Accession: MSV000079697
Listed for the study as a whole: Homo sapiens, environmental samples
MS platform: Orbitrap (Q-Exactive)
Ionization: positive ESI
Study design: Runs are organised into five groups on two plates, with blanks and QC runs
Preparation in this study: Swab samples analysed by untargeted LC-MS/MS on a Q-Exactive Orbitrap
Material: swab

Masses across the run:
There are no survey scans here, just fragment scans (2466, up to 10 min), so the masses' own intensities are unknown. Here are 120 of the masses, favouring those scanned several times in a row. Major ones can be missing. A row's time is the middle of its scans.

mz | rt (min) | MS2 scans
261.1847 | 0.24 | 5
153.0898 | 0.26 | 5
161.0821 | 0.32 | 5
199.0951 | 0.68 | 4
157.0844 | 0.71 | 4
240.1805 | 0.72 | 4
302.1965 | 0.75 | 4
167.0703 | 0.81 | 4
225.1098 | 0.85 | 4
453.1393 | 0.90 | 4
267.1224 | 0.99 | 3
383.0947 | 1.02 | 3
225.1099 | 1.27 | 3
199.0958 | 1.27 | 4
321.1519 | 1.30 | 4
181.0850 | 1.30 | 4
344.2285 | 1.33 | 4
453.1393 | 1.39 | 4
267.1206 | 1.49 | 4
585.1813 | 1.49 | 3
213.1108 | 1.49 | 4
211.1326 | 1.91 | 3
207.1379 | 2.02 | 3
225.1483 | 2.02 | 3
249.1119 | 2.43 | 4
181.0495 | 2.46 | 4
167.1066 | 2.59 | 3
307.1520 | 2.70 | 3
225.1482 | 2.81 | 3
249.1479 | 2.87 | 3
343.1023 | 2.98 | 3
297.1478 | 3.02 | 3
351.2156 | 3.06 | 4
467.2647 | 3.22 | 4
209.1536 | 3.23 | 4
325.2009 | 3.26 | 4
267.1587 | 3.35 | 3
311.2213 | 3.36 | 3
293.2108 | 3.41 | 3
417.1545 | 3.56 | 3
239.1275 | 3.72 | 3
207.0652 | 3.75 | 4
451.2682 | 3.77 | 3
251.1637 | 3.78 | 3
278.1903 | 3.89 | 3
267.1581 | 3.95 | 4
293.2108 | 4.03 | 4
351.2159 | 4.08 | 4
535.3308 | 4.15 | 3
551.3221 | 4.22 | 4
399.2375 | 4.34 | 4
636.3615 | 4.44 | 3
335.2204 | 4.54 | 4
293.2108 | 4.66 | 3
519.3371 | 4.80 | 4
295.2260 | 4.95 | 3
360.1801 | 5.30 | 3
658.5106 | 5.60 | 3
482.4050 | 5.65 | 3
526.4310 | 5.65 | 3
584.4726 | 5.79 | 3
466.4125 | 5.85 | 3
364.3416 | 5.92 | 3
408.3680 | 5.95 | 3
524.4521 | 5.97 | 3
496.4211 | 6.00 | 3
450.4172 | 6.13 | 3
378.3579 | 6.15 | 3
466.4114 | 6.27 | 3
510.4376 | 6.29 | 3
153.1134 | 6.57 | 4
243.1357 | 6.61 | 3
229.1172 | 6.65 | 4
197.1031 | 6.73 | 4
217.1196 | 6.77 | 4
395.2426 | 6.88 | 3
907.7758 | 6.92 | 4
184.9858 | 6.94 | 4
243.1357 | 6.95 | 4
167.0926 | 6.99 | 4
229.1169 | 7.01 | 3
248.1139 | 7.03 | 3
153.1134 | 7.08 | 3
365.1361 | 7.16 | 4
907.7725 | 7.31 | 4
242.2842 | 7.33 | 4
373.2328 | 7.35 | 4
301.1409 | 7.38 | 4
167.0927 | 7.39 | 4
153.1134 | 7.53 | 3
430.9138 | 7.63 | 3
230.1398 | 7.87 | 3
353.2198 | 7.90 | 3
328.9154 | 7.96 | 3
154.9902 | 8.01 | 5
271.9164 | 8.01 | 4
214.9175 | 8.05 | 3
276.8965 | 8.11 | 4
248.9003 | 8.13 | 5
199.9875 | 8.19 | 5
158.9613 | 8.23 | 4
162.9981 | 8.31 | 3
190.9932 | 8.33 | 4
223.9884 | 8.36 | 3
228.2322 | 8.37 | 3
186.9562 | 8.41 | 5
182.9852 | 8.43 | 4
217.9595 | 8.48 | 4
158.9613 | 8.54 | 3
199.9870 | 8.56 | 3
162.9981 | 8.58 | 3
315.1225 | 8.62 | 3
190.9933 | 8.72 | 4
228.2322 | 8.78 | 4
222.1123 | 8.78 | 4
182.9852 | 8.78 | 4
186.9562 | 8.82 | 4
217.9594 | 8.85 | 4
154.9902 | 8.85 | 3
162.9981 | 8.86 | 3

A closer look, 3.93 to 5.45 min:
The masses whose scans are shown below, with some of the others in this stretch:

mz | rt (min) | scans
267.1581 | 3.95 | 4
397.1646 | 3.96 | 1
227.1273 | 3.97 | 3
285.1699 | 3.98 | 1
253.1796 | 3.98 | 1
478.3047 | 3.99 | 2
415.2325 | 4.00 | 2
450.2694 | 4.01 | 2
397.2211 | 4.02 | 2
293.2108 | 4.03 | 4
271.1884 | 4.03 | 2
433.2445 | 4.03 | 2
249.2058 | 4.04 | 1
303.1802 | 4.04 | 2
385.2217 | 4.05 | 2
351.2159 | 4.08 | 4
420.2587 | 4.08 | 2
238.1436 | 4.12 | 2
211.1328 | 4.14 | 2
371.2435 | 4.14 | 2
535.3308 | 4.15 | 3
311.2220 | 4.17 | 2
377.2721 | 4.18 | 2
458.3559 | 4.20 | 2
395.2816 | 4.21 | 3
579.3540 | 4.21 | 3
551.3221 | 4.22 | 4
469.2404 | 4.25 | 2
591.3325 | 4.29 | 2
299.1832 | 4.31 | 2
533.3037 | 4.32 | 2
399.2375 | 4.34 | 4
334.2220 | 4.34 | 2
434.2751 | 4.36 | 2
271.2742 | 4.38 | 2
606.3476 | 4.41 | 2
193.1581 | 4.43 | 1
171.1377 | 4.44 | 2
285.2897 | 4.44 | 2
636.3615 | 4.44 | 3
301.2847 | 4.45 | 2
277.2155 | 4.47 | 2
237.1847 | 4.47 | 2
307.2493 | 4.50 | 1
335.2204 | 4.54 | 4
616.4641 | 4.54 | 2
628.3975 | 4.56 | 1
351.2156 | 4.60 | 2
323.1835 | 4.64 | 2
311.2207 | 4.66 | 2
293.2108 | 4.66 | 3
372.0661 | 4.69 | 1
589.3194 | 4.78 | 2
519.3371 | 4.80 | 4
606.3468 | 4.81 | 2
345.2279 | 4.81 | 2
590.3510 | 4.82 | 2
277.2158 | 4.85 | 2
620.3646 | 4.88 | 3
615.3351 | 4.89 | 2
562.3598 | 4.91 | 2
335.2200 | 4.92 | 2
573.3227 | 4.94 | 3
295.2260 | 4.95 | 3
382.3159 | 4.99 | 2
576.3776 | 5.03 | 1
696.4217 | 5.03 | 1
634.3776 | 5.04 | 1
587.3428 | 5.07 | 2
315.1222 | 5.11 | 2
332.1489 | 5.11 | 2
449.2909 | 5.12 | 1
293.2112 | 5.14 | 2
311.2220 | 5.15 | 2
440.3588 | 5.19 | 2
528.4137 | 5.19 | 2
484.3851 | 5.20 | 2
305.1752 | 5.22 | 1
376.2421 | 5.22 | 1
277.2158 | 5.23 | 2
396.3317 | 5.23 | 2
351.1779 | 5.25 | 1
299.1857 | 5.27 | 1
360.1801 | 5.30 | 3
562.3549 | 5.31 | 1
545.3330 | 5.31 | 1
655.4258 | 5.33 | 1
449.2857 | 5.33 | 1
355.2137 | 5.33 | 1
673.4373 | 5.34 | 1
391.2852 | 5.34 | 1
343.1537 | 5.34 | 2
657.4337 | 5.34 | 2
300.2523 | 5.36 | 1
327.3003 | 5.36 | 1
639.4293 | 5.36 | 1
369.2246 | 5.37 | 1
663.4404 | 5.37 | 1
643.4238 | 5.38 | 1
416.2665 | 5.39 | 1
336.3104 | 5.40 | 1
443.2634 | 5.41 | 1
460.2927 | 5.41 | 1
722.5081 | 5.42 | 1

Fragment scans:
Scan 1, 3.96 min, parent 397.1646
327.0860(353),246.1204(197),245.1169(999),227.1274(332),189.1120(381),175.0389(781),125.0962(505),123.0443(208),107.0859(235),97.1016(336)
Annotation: Assigned ions: 245.1169 C15H17O3+, 175.0389 C10H7O3+. Ion formula probably C23H25O6+. Confidence 0.56.

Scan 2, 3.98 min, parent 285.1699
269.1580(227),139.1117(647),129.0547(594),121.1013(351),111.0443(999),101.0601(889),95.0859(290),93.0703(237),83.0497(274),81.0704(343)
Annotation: Assigned product ions: 111.0443 C6H7O2+, 101.0601 C5H9O2+. Ion formula C15H25O5+; adduct and structure open. Confidence 0.99.

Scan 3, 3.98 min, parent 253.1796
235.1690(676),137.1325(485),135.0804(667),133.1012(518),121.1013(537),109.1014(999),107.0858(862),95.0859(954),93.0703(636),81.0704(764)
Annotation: Peaks explained: 109.1014 C8H13+, 107.0858 C8H11+, 95.0859 C7H11+. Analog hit: b-Caryophyllene oxide | C=C1CCC2OC2(C)CCC2C1CC2(C)C | [M+H]+ | delta +31.9898 | +O2. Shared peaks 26, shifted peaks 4. That gives C15H24O3 ([M+H]+). The link is tentative.

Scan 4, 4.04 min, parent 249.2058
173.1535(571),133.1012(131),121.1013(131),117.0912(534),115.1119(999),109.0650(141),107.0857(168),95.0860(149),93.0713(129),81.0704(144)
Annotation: Fragment formulas: 173.1535 C10H21O2+, 117.0912 C6H13O2+, 115.1119 C7H15O+. Likely formula C13H28O4 ([M+H]+, ion C13H29O4+). Confidence 0.93. Likely class: Organooxygen compounds.

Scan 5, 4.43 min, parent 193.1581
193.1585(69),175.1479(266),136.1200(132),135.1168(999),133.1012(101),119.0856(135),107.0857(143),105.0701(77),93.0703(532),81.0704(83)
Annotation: Assigned product ions: 135.1168 C10H15+, 93.0703 C7H9+. Likely formula C13H20O ([M+H]+, ion C13H21O+). Confidence 0.79.
Ranked candidates for C13H20O [M+H]+:
0.10 Ionone, CC(=O)C=CC1C(C)=CCCC1(C)C
0.05 1-(3-methyl-6-prop-1-en-2-ylcyclohex-2-en-1-yl)propan-2-one, C=C(C)C1CCC(C)=CC1CC(C)=O
0.04 pseudoionone, CC(=O)C=CC=C(C)CCC=C(C)C
0.81 not listed

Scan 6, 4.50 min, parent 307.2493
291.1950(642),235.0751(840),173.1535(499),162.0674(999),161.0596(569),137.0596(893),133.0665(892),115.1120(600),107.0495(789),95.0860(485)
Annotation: Ion formula probably C16H35O5+. A better scan would help confirm this.

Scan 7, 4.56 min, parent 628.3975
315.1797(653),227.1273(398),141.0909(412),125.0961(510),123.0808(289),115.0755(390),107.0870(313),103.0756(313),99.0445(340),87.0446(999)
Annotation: By mass alone: 115.0755 C6H11O2+, 103.0756 C5H11O2+, 99.0445 C5H7O2+, 87.0446 C4H7O2+.

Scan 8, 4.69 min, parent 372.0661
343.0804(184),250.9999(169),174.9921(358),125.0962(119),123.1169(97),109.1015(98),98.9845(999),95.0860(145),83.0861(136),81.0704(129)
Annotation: Ion formula probably C11H26Cl3NO4P+.

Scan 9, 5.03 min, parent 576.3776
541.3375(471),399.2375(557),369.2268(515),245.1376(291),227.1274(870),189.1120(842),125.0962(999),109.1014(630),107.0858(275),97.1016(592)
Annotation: Ion formula probably C29H54NO10+.

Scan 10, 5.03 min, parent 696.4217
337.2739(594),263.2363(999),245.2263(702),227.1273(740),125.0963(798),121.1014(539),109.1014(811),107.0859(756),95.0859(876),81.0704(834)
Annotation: Tentative formulas, best first: C37H63NO9P+ 0.48; C39H58N3O8+ 0.08. By mass alone: 109.1014 C8H13+, 107.0859 C8H11+, 95.0859 C7H11+, 81.0704 C6H9+.

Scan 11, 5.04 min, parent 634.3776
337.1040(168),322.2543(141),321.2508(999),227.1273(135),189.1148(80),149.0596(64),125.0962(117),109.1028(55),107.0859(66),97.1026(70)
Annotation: Ion formula probably C31H56NO12+. A better scan would help confirm this. Confidence 0.76.

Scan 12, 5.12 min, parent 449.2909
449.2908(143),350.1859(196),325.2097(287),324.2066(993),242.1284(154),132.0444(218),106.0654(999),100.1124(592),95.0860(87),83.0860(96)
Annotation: Fragments: 324.2066 C20H26N3O+, 132.0444 C8H6NO+, 106.0654 C7H8N+, 100.1124 C6H14N+. [M+H]+ of C27H36N4O2, probably O=C(Nc1ccc(Cc2ccc(NC(=O)NC3CCCCC3)cc2)cc1)NC1CCCCC1. Confidence 0.72.
Ranked candidates for C27H36N4O2 [M+H]+:
0.72 O=C(Nc1ccc(Cc2ccc(NC(=O)NC3CCCCC3)cc2)cc1)NC1CCCCC1
0.28 not listed

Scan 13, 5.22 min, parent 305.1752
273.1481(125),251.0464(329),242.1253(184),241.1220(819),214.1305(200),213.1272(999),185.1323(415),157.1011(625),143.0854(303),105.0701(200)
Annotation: Assigned product ions: 241.1220 C16H17O2+, 213.1272 C15H17O+. Ion formula C18H25O4+; adduct and structure open. Confidence 0.99.

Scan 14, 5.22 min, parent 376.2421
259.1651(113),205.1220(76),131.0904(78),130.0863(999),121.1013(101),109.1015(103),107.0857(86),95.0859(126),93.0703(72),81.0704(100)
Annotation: By mass alone: 130.0863 C6H12NO2+, 109.1015 C8H13+, 107.0857 C8H11+, 95.0859 C7H11+, 81.0704 C6H9+.

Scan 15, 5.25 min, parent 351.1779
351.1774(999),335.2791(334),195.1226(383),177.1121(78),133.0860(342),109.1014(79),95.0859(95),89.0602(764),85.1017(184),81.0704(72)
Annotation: Tentative formulas, best first: C17H28NaO6+ 0.09. By mass alone: 133.0860 C6H13O3+, 109.1014 C8H13+, 95.0859 C7H11+, 89.0602 C4H9O2+, 85.1017 C6H13+.

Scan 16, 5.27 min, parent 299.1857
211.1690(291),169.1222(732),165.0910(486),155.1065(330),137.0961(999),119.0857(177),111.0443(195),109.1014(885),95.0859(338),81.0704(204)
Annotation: Assigned product ions: 169.1222 C10H17O2+, 137.0961 C9H13O+, 109.1014 C8H13+. Ion formula probably C16H27O5+. Confidence 0.57.

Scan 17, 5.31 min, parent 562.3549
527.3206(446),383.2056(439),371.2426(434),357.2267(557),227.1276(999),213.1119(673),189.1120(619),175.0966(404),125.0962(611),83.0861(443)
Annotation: Fragments: 227.1276 C12H19O4+, 213.1119 C11H17O4+, 189.1120 C9H17O4+. Ion formula probably C28H52NO10+.

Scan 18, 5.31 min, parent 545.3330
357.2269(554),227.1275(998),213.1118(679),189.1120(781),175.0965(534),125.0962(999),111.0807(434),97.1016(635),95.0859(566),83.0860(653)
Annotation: Fragment formulas: 227.1275 C12H19O4+, 213.1118 C11H17O4+, 189.1120 C9H17O4+, 83.0860 C6H11+. Ion formula probably C28H49O10+.

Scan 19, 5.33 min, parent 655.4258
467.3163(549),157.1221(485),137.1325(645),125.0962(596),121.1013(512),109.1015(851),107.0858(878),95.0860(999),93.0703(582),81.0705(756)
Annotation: Tentative formulas, best first: C33H59N4O9+ 0.11. By mass alone: 137.1325 C10H17+, 109.1015 C8H13+, 107.0858 C8H11+, 95.0860 C7H11+, 81.0705 C6H9+.

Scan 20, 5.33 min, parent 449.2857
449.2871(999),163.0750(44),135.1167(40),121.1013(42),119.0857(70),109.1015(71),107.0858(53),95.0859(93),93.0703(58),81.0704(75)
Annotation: [M+Na]+ of C24H42O6; best candidate, uncertain: CC(C)(C)CC(C)(C)c1ccc(OCCOCCOCCOCCOCCO)cc1. This ion alone may not settle the call. Confidence 0.51.

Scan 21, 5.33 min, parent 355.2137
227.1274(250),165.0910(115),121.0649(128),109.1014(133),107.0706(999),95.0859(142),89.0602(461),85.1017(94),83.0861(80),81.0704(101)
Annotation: Fragment formulas: 165.0910 C10H13O2+, 121.0649 C8H9O+, 109.1014 C8H13+, 107.0706 C4H11O3+, 95.0859 C7H11+, 89.0602 C4H9O2+. Tentatively 2-(2-dodecoxyethoxy)ethyl hydrogen sulfate, CCCCCCCCCCCCOCCOCCOS(=O)(=O)O or a related isomer (C16H34O6S, [M+H]+). Confidence 0.53.

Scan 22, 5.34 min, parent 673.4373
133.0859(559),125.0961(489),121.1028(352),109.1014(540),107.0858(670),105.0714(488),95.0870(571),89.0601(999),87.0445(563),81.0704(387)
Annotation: By mass alone: 109.1014 C8H13+, 107.0858 C8H11+, 89.0601 C4H9O2+, 87.0445 C4H7O2+, 81.0704 C6H9+.

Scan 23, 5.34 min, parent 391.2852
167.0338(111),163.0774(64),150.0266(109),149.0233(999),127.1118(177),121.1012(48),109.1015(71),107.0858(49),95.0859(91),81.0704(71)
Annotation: Assigned product ions: 167.0338 C8H7O4+, 149.0233 C8H5O3+, 127.1118 C8H15O+. Likely formula C24H38O4 ([M+H]+, ion C24H39O4+). Confidence 0.84.

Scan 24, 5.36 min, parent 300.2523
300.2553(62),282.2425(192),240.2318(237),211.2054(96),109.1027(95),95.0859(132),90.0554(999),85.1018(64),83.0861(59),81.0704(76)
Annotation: Peaks explained: 240.2318 C15H30NO+, 90.0554 C3H8NO2+. Likely formula C17H33NO3 ([M+H]+, ion C17H34NO3+). Confidence 0.96.
Ranked candidates for C17H33NO3 [M+H]+:
0.36 3-(tetradecanoylamino)propanoic acid, CCCCCCCCCCCCCC(=O)NCCC(=O)O
0.64 not listed

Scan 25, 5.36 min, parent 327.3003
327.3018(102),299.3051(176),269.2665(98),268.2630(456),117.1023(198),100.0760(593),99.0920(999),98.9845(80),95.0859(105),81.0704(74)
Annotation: Fragments: 100.0760 C5H10NO+, 99.0920 C5H11N2+. Likely formula C19H38N2O2 ([M+H]+, ion C19H39N2O2+). Confidence 0.96.

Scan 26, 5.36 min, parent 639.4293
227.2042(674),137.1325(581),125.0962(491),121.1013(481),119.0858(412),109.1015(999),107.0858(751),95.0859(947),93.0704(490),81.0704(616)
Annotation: By mass alone: 137.1325 C10H17+, 109.1015 C8H13+, 107.0858 C8H11+, 95.0859 C7H11+, 81.0704 C6H9+.

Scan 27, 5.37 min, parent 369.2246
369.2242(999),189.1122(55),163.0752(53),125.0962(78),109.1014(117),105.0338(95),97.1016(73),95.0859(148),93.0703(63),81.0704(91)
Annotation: Ion formula C18H34NaO6+; adduct and structure open. This ion alone may not settle the call. Confidence 0.94.

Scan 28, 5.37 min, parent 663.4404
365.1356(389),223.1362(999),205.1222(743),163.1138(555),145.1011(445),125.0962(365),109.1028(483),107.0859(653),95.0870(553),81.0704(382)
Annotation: By mass alone: 145.1011 C11H13+, 107.0859 C8H11+, 81.0704 C6H9+.

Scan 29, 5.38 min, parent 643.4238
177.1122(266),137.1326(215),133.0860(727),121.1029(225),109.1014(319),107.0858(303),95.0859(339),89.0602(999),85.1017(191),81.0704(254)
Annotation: By mass alone: 133.0860 C6H13O3+, 109.1014 C8H13+, 107.0858 C8H11+, 95.0859 C7H11+, 89.0602 C4H9O2+.

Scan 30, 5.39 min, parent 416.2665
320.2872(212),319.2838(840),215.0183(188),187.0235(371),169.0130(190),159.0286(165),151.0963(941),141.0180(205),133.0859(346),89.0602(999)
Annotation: Peaks explained: 319.2838 C18H39O4+, 159.0286 C6H7O5+, 151.0963 C6H15O4+, 141.0180 C6H5O4+, 133.0859 C6H13O3+, 89.0602 C4H9O2+. Tentatively 2-[2-(2-dodecoxyethoxy)ethoxy]ethyl hydrogen sulfate, CCCCCCCCCCCCOCCOCCOCCOS(=O)(=O)O or a related isomer (C18H38O7S, [M+NH4]+). Confidence 0.60.

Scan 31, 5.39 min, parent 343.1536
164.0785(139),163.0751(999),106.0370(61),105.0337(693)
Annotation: Fragments: 163.0751 C10H11O2+, 105.0337 C7H5O+. [M+H]+ of C20H22O5; best candidate, uncertain: Di(propylene glycol) dibenzoate, CC(COCC(C)OC(=O)c1ccccc1)OC(=O)c1ccccc1. Confidence 0.61.
Ranked candidates for C20H22O5 [M+H]+:
0.61 Di(propylene glycol) dibenzoate, CC(COCC(C)OC(=O)c1ccccc1)OC(=O)c1ccccc1
0.11 2-(2-benzoyloxypropoxy)propyl benzoate, CC(COC(=O)c1ccccc1)OCC(C)OC(=O)c1ccccc1
0.10 3-(3-benzoyloxypropoxy)propyl benzoate, O=C(OCCCOCCCOC(=O)c1ccccc1)c1ccccc1
0.09 2-(1-benzoyloxypropan-2-yloxy)propyl benzoate, CC(COC(=O)c1ccccc1)OC(C)COC(=O)c1ccccc1
0.09 not listed

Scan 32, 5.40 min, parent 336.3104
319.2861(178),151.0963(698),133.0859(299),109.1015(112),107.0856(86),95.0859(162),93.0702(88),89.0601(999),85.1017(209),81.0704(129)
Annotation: Assigned ions: 319.2861 C18H39O4+, 151.0963 C6H15O4+, 85.1017 C6H13+. Likely Triethylene Glycol Monododecyl Ether, CCCCCCCCCCCCOCCOCCOCCO or a close isomer (C18H38O4, [M+NH4]+). Confidence 0.76.

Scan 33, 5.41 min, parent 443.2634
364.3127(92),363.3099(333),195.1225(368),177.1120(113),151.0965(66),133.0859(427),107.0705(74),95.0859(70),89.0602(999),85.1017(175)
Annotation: Tentative formulas, best first: C23H39O8+ 0.67. Under C23H39O8+: fragments: 195.1225 C8H19O5+, 133.0859 C6H13O3+, 89.0602 C4H9O2+.

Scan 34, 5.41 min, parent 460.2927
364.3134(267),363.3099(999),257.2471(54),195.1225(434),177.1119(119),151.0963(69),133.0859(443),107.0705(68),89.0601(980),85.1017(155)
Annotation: Likely formula C20H42O8S ([M+NH4]+, ion C20H46NO8S+). A better scan would help confirm this. Confidence 0.80.
Ranked candidates for C20H42O8S [M+NH4]+:
0.39 CCCCCCCCCCCCOCCOCCOCCOCCOS(=O)(=O)O
0.61 not listed

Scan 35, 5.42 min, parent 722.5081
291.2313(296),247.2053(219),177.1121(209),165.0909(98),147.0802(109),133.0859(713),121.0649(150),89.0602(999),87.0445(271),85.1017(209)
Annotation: Peaks explained: 291.2313 C19H31O2+, 133.0859 C6H13O3+, 89.0602 C4H9O2+. Tentatively CCCCCCCCCc1ccc(OCCOCCOCCOCCOCCOCCOCCOCCOCCOCCOCCO)cc1 or a related isomer (C37H68O12, [M+NH4]+). Confidence 0.52.
Ranked candidates for C37H68O12 [M+NH4]+:
0.34 CCCCCCCCCc1ccc(OCCOCCOCCOCCOCCOCCOCCOCCOCCOCCOCCO)cc1
0.09 CCCCCCC(C)(C)c1ccc(OCCOCCOCCOCCOCCOCCOCCOCCOCCOCCOCCO)cc1
0.04 CCC(C)CCC(CC)c1ccc(OCCOCCOCCOCCOCCOCCOCCOCCOCCOCCOCCO)cc1
0.53 not listed

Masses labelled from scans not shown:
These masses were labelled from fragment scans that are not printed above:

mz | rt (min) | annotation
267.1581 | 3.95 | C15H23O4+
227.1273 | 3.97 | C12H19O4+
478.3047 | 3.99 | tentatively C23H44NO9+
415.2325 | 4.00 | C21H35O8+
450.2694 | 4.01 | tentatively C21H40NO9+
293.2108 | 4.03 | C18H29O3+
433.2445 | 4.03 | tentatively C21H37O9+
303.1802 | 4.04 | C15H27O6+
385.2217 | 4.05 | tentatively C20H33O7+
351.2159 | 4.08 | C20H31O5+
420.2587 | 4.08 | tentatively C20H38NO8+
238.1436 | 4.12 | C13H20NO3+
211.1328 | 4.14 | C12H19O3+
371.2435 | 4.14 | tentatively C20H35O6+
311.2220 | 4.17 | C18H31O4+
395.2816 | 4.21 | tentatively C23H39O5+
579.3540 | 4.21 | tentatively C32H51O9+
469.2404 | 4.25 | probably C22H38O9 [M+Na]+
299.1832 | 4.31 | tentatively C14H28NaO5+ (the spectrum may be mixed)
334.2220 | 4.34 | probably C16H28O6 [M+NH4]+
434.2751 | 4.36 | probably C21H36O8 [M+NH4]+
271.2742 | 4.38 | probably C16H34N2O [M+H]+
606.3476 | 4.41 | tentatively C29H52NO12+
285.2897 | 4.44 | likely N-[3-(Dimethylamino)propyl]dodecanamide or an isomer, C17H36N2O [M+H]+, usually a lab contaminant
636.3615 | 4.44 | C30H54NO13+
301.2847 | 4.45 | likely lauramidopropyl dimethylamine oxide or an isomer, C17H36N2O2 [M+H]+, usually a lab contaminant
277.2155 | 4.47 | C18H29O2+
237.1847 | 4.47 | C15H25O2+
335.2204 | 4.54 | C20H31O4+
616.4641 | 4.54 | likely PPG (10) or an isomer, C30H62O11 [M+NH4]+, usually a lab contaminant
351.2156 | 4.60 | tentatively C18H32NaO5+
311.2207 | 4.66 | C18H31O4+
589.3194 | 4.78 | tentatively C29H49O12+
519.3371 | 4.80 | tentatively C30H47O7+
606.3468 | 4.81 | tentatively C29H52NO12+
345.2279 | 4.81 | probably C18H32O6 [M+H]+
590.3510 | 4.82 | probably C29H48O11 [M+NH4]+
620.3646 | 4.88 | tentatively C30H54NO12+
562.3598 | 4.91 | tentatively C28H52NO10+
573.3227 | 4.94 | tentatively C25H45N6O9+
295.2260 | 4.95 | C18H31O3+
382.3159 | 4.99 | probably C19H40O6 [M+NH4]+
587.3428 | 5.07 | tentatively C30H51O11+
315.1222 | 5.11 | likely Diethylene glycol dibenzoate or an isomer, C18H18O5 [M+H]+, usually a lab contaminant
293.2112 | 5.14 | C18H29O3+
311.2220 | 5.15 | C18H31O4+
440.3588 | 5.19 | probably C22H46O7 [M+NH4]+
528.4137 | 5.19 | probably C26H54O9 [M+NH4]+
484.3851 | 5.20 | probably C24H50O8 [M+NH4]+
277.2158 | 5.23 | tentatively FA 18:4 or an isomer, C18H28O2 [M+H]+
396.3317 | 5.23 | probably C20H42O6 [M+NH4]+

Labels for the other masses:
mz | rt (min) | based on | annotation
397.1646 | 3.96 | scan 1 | tentatively C23H25O6+
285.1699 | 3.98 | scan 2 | C15H25O5+
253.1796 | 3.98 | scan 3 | probably C15H24O3 [M+H]+
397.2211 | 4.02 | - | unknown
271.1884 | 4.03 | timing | probably [M+Na]+ of the molecule that gives 249.2058 (C13H28O4)
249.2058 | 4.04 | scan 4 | probably C13H28O4 [M+H]+
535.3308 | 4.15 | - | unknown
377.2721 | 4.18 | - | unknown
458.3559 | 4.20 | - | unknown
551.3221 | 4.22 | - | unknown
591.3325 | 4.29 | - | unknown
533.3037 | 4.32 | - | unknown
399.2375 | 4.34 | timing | probably [M+H-H2O]+ of the molecule that gives 434.2751 (C21H36O8)
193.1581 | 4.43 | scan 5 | probably C13H20O [M+H]+
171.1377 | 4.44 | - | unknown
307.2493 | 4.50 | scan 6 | tentatively C16H35O5+
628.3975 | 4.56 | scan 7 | unknown
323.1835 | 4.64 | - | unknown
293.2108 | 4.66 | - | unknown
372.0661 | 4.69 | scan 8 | tentatively C11H26Cl3NO4P+
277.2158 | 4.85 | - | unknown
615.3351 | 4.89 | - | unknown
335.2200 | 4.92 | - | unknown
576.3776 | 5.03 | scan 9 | tentatively C29H54NO10+
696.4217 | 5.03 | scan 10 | unknown
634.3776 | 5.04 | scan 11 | tentatively C31H56NO12+
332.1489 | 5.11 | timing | probably [M+NH4]+ of the molecule that gives 315.1222 (likely Diethylene glycol dibenzoate or an isomer), usually a lab contaminant
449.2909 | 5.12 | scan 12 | likely O=C(Nc1ccc(Cc2ccc(NC(=O)NC3CCCCC3)cc2)cc1)NC1CCCCC1, C27H36N4O2 [M+H]+, usually a lab contaminant
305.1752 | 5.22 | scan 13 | C18H25O4+
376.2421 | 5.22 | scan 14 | unknown
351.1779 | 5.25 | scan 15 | unknown
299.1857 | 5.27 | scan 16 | tentatively C16H27O5+
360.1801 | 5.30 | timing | probably [M+NH4]+ of the molecule that gives 343.1537 (tentatively Di(propylene glycol) dibenzoate), usually a lab contaminant
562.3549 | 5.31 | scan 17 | tentatively C28H52NO10+
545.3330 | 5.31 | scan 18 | tentatively C28H49O10+
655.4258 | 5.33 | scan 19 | unknown
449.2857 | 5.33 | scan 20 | tentatively CC(C)(C)CC(C)(C)c1ccc(OCCOCCOCCOCCOCCO)cc1, C24H42O6 [M+Na]+, usually a lab contaminant
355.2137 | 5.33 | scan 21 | tentatively 2-(2-dodecoxyethoxy)ethyl hydrogen sulfate or an isomer, C16H34O6S [M+H]+, usually a lab contaminant
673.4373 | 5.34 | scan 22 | unknown
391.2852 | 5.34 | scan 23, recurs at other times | probably C24H38O4 [M+H]+ (perhaps background, or a peak's tail)
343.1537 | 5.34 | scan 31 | tentatively Di(propylene glycol) dibenzoate, C20H22O5 [M+H]+, usually a lab contaminant
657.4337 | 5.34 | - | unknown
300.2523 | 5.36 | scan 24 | probably C17H33NO3 [M+H]+
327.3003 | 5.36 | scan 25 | probably C19H38N2O2 [M+H]+
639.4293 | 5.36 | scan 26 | unknown
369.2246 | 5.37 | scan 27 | probably C18H34NaO6+
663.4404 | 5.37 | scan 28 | unknown
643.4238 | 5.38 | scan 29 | unknown
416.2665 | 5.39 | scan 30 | tentatively 2-[2-(2-dodecoxyethoxy)ethoxy]ethyl hydrogen sulfate or an isomer, C18H38O7S [M+NH4]+, usually a lab contaminant
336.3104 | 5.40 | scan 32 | likely Triethylene Glycol Monododecyl Ether or an isomer, C18H38O4 [M+NH4]+, usually a lab contaminant
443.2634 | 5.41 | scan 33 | unknown
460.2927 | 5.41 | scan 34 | probably C20H42O8S [M+NH4]+
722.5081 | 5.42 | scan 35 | tentatively CCCCCCCCCc1ccc(OCCOCCOCCOCCOCCOCCOCCOCCOCCOCCOCCO)cc1 or an isomer, C37H68O12 [M+NH4]+, usually a lab contaminant

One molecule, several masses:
- At 4.04 min, 2 masses probably come from one molecule, C13H28O4: 249.2058 [M+H]+ and 271.1884 [M+Na]+.
- At 4.36 min, 2 masses probably come from one molecule, C21H36O8: 434.2751 [M+NH4]+ and 399.2375 [M+H-H2O]+.
- At 5.11 min, 2 masses probably come from one molecule, likely Diethylene glycol dibenzoate or an isomer (C18H18O5), usually a lab contaminant: 315.1222 [M+H]+ and 332.1489 [M+NH4]+.
- At 5.34 min, 2 masses probably come from one molecule, tentatively Di(propylene glycol) dibenzoate (C20H22O5), usually a lab contaminant: 343.1537 [M+H]+ and 360.1801 [M+NH4]+.